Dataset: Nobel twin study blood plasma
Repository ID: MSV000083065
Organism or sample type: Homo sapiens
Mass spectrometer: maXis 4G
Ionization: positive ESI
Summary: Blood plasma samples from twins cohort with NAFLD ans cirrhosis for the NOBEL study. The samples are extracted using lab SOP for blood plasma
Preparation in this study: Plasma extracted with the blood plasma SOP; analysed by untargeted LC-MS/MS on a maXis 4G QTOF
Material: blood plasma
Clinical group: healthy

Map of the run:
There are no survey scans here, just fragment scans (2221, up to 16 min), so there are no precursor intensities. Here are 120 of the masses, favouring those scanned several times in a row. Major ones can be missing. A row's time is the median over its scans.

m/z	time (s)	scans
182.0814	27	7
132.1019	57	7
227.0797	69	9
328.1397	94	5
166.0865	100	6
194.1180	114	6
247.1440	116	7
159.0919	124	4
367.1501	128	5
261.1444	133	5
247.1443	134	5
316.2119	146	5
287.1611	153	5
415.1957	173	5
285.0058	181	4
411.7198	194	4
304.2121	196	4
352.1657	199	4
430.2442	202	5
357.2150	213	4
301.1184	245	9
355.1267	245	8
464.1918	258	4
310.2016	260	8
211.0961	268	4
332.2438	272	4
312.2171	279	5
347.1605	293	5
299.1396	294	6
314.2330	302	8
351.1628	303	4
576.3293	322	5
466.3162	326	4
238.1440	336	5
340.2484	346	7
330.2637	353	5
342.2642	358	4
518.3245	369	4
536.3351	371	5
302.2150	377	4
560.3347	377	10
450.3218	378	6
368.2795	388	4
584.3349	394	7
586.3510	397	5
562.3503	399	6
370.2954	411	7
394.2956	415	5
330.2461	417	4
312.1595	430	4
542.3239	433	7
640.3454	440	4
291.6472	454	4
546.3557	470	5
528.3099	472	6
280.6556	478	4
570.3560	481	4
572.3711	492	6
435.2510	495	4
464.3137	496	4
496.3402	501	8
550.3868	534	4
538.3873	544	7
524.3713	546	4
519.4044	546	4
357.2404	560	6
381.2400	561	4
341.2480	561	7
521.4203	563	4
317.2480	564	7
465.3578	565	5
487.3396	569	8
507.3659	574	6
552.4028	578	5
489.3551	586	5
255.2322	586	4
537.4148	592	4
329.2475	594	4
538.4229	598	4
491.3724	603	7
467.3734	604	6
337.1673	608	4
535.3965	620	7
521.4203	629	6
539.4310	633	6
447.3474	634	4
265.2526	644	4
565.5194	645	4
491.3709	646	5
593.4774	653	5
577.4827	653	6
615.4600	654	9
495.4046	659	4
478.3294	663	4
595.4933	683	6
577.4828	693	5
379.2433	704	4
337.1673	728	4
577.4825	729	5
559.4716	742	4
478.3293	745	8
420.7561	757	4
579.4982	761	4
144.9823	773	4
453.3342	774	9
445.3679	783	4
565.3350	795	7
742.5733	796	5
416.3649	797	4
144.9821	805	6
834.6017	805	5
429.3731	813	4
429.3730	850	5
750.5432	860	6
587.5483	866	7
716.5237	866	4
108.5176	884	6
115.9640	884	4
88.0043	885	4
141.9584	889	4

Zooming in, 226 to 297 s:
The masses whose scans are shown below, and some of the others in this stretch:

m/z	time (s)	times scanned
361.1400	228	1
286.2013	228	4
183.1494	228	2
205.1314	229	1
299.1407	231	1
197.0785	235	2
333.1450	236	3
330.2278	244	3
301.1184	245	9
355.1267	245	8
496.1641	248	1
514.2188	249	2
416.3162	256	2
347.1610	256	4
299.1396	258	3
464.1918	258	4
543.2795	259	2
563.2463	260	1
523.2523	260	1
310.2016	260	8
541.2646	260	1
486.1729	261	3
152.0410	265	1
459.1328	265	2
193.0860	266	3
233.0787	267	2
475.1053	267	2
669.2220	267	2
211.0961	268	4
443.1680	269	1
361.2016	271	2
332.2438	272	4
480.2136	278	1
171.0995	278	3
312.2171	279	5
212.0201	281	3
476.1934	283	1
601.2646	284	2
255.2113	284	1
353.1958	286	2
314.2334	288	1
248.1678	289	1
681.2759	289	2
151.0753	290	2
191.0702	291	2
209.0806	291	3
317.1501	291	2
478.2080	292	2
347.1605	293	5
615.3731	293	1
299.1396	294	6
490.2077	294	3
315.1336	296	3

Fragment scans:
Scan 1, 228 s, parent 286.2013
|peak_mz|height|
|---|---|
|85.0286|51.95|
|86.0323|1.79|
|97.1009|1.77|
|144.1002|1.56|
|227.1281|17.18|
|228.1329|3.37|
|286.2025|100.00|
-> Ion formula C15H28NO4+; adduct and structure open. (p = 1.00). Class: Fatty Acyls.
Peaks:
  85.0286 = C4H5O2+
  227.1281 = C12H19O4+
  286.2025 = C15H28NO4+ precursor

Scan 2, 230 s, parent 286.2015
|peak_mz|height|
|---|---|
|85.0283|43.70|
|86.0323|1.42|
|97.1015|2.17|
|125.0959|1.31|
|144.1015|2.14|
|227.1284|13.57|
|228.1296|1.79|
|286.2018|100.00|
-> Ion formula C15H28NO4+; adduct and structure open. (p = 1.00). Class: Fatty Acyls.
Peaks:
  85.0283 = C4H5O2+
  97.1015 = C7H13+
  144.1015 = C7H14NO2+
  227.1284 = C12H19O4+
  286.2018 = C15H28NO4+ precursor

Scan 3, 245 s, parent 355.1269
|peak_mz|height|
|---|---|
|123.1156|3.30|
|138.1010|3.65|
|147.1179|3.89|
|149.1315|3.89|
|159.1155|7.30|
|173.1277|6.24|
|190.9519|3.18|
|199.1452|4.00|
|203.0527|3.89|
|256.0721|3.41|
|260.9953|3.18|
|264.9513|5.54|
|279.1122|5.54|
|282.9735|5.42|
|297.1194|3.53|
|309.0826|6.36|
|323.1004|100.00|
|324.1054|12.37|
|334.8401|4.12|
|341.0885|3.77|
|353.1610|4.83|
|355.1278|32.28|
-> Ion C17H20N2NaO5+, likely [M+Na]+ of C17H20N2O5; structure open. Another ion of the same compound would help confirm this. (p = 0.90).
Peaks:
  279.1122 = C17H15N2O2+
  323.1004 = C16H16N2NaO4+
  355.1278 = C17H20N2NaO5+ precursor

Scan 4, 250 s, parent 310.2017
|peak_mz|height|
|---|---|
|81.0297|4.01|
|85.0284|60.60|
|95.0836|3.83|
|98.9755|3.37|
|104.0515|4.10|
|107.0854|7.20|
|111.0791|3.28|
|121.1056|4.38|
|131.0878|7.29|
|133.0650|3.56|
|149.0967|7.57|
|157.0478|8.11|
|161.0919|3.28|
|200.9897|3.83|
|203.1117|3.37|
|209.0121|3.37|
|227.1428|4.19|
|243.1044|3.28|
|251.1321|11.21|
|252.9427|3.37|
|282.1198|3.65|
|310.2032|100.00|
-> Ion formula C17H28NO4+; adduct and structure open. (p = 0.95). Class: Fatty Acyls.
Peaks:
  85.0284 = C4H5O2+
  107.0854 = C8H11+
  133.0650 = C9H9O+
  149.0967 = C10H13O+
  227.1428 = C16H19O+
  310.2032 = C17H28NO4+ precursor

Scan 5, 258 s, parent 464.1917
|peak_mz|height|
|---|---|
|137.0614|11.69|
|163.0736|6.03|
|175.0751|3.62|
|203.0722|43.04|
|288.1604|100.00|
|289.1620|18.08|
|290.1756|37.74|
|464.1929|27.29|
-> Ion C23H30NO9+, likely [M+H]+ of C23H29NO9; structure open. (p = 0.92). Class: Organooxygen compounds.
Peaks:
  203.0722 = C15H9N+•
  288.1604 = C17H22NO3+
  290.1756 = C17H24NO3+
  464.1929 = C23H30NO9+ precursor
Ranked candidates for C23H29NO9 [M+H]+:
  COc1cc(C=CC=CC(=O)N2CCCCC2)ccc1OC1OC(C(=O)O)C(O)C(O)C1O (in silico): 20%
  none of these: 80%

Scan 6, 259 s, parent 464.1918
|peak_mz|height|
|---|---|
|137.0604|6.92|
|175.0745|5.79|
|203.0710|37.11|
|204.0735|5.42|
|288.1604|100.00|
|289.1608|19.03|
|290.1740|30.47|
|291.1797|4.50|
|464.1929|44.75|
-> Ion C23H30NO9+, likely [M+H]+ of C23H29NO9; structure open. (p = 0.94). Class: Organooxygen compounds.
Peaks:
  137.0604 = C8H9O2+
  175.0745 = C11H11O2+
  203.0710 = C12H11O3+
  288.1604 = C17H22NO3+
  464.1929 = C23H30NO9+ precursor
Ranked candidates for C23H29NO9 [M+H]+:
  COc1cc(C=CC=CC(=O)N2CCCCC2)ccc1OC1OC(C(=O)O)C(O)C(O)C1O (in silico): 20%
  none of these: 80%

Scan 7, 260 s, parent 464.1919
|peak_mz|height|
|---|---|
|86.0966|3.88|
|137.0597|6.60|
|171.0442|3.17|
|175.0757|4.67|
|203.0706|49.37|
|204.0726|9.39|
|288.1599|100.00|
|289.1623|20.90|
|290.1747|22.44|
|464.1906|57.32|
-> Ion C23H30NO9+, likely [M+H]+ of C23H29NO9; structure open. (p = 0.95). Class: Organooxygen compounds.
Peaks:
  137.0597 = C8H9O2+
  175.0757 = C11H11O2+
  203.0706 = C12H11O3+
  288.1599 = C17H22NO3+
  290.1747 = C17H24NO3+
  464.1906 = C23H30NO9+ precursor
Ranked candidates for C23H29NO9 [M+H]+:
  COc1cc(C=CC=CC(=O)N2CCCCC2)ccc1OC1OC(C(=O)O)C(O)C(O)C1O (in silico): 20%
  none of these: 80%

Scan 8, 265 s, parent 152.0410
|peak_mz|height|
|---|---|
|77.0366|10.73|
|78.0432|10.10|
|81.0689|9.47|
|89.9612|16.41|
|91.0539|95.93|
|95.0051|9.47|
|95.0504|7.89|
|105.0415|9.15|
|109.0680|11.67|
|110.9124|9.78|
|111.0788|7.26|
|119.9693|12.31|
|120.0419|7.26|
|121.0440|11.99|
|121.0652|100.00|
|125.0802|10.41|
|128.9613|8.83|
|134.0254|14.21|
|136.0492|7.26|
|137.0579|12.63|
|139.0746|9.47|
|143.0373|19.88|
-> Small ions: 91.0539 C7H7+. Often a marker: 91.0539 (benzyl or tropylium); isomers are possible. No formula scored well. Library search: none.

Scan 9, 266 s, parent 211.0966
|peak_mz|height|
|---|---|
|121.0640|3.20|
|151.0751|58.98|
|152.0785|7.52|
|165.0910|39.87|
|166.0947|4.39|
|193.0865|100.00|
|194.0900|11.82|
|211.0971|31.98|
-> Ion formula C11H15O4+; adduct and structure open. (p = 1.00).
Peaks:
  151.0751 = C9H11O2+
  165.0910 = C10H13O2+
  193.0865 = C11H13O3+
  211.0971 = C11H15O4+ precursor

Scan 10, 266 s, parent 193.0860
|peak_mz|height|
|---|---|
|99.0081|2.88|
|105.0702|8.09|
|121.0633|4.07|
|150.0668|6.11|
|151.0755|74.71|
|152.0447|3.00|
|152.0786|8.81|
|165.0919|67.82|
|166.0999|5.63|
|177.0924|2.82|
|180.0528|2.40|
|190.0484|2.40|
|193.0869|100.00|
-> Ion formula C11H13O3+; adduct and structure open. Another ion of the same compound would help confirm this. (p = 0.98).
Peaks:
  105.0702 = C8H9+
  151.0755 = C9H11O2+
  165.0919 = C10H13O2+
  193.0869 = C11H13O3+ precursor

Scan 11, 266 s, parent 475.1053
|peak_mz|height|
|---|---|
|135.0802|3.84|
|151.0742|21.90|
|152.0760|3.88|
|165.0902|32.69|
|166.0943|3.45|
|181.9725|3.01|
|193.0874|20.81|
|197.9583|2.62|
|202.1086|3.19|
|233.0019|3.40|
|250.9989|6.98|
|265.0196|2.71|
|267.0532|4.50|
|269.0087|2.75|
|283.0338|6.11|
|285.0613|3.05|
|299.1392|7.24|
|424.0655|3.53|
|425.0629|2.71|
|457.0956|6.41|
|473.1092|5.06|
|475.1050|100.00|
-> Best formula C16H17ClF2N8O5 as [M+H]+; not identified further.
Peaks:
  135.0802 = C9H11O+
  193.0874 = C8H14FO4+
  202.1086 = C10H12N5+
  269.0087 = C6H7ClFN4O5+
  457.0956 = C16H16ClF2N8O4+
  475.1050 = C16H18ClF2N8O5+ precursor

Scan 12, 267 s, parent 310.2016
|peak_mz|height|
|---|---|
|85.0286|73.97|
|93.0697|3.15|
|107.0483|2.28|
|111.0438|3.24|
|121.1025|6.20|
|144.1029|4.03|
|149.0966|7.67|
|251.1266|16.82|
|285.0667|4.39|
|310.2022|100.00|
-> Fragments are those of a acylcarnitine. Mass fits CAR 10:3, C17H27NO4, as [M+H]+.
Peaks:
  85.0286 = C4H5O2+
  93.0697 = C7H9+
  111.0438 = C6H7O2+
  144.1029 = C7H14NO2+
  149.0966 = C10H13O+
  310.2022 = C17H28NO4+ precursor

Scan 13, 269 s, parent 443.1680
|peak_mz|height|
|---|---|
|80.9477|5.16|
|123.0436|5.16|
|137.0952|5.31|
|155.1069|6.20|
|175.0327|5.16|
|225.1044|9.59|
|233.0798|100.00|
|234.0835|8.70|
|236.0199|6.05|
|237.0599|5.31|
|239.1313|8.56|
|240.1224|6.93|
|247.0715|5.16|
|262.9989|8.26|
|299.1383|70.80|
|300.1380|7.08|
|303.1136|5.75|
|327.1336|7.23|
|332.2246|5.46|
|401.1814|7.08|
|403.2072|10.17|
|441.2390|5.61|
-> Ion formula C22H28NaO8+; adduct and structure open. Another ion of the same compound would help confirm this.

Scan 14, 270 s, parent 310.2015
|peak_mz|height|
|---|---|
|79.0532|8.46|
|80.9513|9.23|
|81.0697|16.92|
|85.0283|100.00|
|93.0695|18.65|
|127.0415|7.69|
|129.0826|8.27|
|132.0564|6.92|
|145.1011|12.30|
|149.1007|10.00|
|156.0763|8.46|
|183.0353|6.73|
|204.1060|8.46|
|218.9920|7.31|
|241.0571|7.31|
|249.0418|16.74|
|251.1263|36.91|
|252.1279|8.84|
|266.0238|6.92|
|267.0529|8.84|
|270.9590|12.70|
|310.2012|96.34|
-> Ion formula C17H28NO4+; adduct and structure open. (p = 0.93).
Peaks:
  81.0697 = C6H9+
  85.0283 = C4H5O2+
  93.0695 = C7H9+
  145.1011 = C11H13+
  310.2012 = C17H28NO4+ precursor

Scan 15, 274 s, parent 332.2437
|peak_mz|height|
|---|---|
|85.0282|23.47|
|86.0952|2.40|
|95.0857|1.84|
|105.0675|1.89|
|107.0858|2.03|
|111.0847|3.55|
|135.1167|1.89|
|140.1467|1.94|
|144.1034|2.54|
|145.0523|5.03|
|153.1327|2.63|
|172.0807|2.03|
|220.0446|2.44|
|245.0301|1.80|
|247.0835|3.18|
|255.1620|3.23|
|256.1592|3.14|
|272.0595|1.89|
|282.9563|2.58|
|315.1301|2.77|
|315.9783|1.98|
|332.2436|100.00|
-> CAR 10:0;O, C17H33NO5, [M+H]+; acylcarnitine by its class-specific fragments.
Peaks:
  85.0282 = C4H5O2+
  95.0857 = C7H11+
  107.0858 = C8H11+
  135.1167 = C10H15+
  332.2436 = C17H34NO5+ precursor

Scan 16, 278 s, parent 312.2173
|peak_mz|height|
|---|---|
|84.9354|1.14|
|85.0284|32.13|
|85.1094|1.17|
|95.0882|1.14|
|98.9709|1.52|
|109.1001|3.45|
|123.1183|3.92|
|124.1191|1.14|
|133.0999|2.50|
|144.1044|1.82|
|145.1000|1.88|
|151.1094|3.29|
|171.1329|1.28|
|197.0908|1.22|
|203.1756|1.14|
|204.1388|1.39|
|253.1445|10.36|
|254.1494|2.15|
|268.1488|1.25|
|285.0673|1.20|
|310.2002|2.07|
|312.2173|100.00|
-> Ion formula C17H30NO4+; adduct and structure open. (p = 0.94). Class: Fatty Acyls.
Peaks:
  85.0284 = C4H5O2+
  253.1445 = C14H21O4+
  312.2173 = C17H30NO4+ precursor

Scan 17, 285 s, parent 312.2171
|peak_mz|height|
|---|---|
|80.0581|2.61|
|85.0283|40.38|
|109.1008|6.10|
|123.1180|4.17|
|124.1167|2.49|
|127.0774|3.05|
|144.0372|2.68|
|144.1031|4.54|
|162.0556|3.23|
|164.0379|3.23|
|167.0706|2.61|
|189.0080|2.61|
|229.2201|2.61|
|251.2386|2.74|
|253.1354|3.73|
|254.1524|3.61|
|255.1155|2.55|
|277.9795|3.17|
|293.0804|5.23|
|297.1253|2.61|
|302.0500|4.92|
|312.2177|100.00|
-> Ion formula C17H30NO4+; adduct and structure open. (p = 0.92). Class: Fatty Acyls.
Peaks:
  85.0283 = C4H5O2+
  109.1008 = C8H13+
  162.0556 = C9H8NO2+
  167.0706 = C9H11O3+
  312.2177 = C17H30NO4+ precursor

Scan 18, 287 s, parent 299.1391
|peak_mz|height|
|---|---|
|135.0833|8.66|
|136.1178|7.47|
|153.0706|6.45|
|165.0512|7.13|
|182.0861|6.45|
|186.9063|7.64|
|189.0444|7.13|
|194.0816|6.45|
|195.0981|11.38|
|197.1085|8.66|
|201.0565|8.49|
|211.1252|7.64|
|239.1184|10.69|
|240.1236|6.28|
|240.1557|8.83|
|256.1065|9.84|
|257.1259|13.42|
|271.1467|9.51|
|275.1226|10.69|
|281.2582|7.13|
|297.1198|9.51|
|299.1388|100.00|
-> Best ion formula, uncertain: C17H19N2O3+. This scan alone may not settle the call.

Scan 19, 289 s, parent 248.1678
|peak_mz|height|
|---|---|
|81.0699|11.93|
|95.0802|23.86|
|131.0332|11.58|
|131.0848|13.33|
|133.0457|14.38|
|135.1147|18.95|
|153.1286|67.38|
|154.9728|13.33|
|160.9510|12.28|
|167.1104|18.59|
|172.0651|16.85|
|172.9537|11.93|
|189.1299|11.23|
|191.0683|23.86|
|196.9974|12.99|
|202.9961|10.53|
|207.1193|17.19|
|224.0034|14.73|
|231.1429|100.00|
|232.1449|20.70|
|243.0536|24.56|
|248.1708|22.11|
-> Best ion formula, uncertain: C12H26NO2S+. This scan alone may not settle the call.

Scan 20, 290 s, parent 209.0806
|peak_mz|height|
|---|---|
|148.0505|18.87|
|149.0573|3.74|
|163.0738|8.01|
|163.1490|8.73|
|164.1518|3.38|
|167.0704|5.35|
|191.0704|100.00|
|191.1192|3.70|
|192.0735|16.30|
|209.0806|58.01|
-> Ion C11H13O4+, likely [M+H]+ of C11H12O4; structure open. (p = 0.82).
Peaks:
  167.0704 = C9H11O3+
  191.0704 = C11H11O3+
  209.0806 = C11H13O4+ precursor

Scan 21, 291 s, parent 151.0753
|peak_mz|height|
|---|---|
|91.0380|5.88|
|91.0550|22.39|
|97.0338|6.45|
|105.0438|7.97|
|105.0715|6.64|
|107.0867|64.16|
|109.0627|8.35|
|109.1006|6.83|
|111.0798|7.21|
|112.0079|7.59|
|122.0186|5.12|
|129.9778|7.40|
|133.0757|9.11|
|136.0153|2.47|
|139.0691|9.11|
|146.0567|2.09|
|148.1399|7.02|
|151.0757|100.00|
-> Ion C9H11O2+, likely [M+H]+ of C9H10O2; structure open.

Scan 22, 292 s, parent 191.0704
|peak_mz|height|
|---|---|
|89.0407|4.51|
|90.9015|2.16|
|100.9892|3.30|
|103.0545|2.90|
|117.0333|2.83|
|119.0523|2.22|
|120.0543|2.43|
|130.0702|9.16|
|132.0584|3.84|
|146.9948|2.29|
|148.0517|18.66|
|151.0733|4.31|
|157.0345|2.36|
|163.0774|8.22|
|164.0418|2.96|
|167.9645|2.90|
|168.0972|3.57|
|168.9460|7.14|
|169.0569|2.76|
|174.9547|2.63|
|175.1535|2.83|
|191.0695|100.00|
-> Ion formula C11H11O3+; adduct and structure open.

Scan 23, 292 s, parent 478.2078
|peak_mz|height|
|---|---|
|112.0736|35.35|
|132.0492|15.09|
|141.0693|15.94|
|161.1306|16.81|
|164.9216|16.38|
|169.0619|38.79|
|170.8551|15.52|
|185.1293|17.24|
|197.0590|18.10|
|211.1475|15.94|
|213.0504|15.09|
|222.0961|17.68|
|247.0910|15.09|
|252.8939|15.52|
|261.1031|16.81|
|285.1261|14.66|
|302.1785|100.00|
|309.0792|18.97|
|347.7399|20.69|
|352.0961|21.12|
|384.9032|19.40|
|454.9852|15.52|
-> Best ion formula, uncertain: C24H32NO9+. This scan alone may not settle the call. Some main peaks are unassigned, so the spectrum may be mixed.

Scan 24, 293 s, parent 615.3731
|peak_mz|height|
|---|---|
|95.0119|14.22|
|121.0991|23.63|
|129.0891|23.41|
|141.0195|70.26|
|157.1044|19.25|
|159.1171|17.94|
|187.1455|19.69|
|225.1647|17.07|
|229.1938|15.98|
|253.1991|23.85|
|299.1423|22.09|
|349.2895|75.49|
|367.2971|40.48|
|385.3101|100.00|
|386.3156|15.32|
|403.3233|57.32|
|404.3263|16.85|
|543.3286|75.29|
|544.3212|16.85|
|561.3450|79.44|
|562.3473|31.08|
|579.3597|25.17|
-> Ion formula C32H55O11+; adduct and structure open. This scan alone may not settle the call.

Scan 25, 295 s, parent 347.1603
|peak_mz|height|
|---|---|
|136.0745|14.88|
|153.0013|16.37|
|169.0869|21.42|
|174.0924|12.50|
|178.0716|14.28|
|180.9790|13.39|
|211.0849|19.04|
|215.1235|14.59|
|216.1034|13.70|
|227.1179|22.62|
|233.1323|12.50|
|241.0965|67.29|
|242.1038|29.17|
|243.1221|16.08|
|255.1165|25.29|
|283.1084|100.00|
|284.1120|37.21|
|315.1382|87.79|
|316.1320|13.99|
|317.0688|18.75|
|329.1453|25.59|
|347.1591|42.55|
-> Best ion formula, uncertain: C18H23N2O5+.

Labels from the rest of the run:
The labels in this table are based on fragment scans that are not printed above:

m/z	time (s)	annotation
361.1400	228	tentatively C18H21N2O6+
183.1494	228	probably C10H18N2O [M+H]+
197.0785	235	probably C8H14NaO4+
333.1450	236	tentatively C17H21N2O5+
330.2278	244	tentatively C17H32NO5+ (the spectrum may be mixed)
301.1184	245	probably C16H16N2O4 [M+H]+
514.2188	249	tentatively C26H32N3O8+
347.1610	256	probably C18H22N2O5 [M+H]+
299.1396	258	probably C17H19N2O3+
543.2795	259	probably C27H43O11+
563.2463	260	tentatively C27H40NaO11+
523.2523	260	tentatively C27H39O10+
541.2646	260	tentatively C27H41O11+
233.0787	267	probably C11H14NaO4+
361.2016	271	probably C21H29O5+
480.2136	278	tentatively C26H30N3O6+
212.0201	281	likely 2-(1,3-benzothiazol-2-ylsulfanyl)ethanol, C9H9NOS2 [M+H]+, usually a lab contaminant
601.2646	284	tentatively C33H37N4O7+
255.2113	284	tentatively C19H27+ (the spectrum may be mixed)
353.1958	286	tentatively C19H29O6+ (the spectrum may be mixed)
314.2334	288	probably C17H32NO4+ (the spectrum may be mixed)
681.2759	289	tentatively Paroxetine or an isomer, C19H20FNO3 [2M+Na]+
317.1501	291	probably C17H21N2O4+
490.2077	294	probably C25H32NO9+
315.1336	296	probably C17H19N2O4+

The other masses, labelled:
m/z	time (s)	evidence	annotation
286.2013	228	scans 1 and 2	C15H28NO4+
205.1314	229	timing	probably [M+Na]+ of the molecule that gives 183.1494 (C10H18N2O)
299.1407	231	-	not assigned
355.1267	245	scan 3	probably C17H20N2O5 [M+Na]+
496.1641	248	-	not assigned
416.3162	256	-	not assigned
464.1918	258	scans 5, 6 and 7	probably C23H29NO9 [M+H]+
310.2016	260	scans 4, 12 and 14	CAR 10:3, C17H27NO4 [M+H]+
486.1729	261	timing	probably [M+Na]+ of the molecule that gives 464.1918 (C23H29NO9)
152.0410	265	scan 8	not assigned
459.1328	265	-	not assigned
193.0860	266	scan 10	probably C11H13O3+
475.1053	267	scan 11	probably C16H17ClF2N8O5 [M+H]+
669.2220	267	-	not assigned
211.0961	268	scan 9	C11H15O4+
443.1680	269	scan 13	probably C22H28NaO8+
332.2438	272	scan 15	CAR 10:0;O, C17H33NO5 [M+H]+
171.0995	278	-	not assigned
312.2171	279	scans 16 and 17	C17H30NO4+
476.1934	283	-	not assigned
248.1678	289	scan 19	tentatively C12H26NO2S+
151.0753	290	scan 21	probably C9H10O2 [M+H]+
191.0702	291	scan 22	probably C11H11O3+
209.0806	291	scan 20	probably C11H12O4 [M+H]+
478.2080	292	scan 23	tentatively C24H32NO9+ (the spectrum may be mixed)
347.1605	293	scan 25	tentatively C18H23N2O5+
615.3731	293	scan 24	probably C32H55O11+
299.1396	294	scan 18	tentatively C17H19N2O3+

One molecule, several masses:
- At 228 s, 2 masses probably come from one molecule, C10H18N2O: 183.1494 [M+H]+ and 205.1314 [M+Na]+.
- At 258 s, 2 masses probably come from one molecule, C23H29NO9: 464.1918 [M+H]+ and 486.1729 [M+Na]+.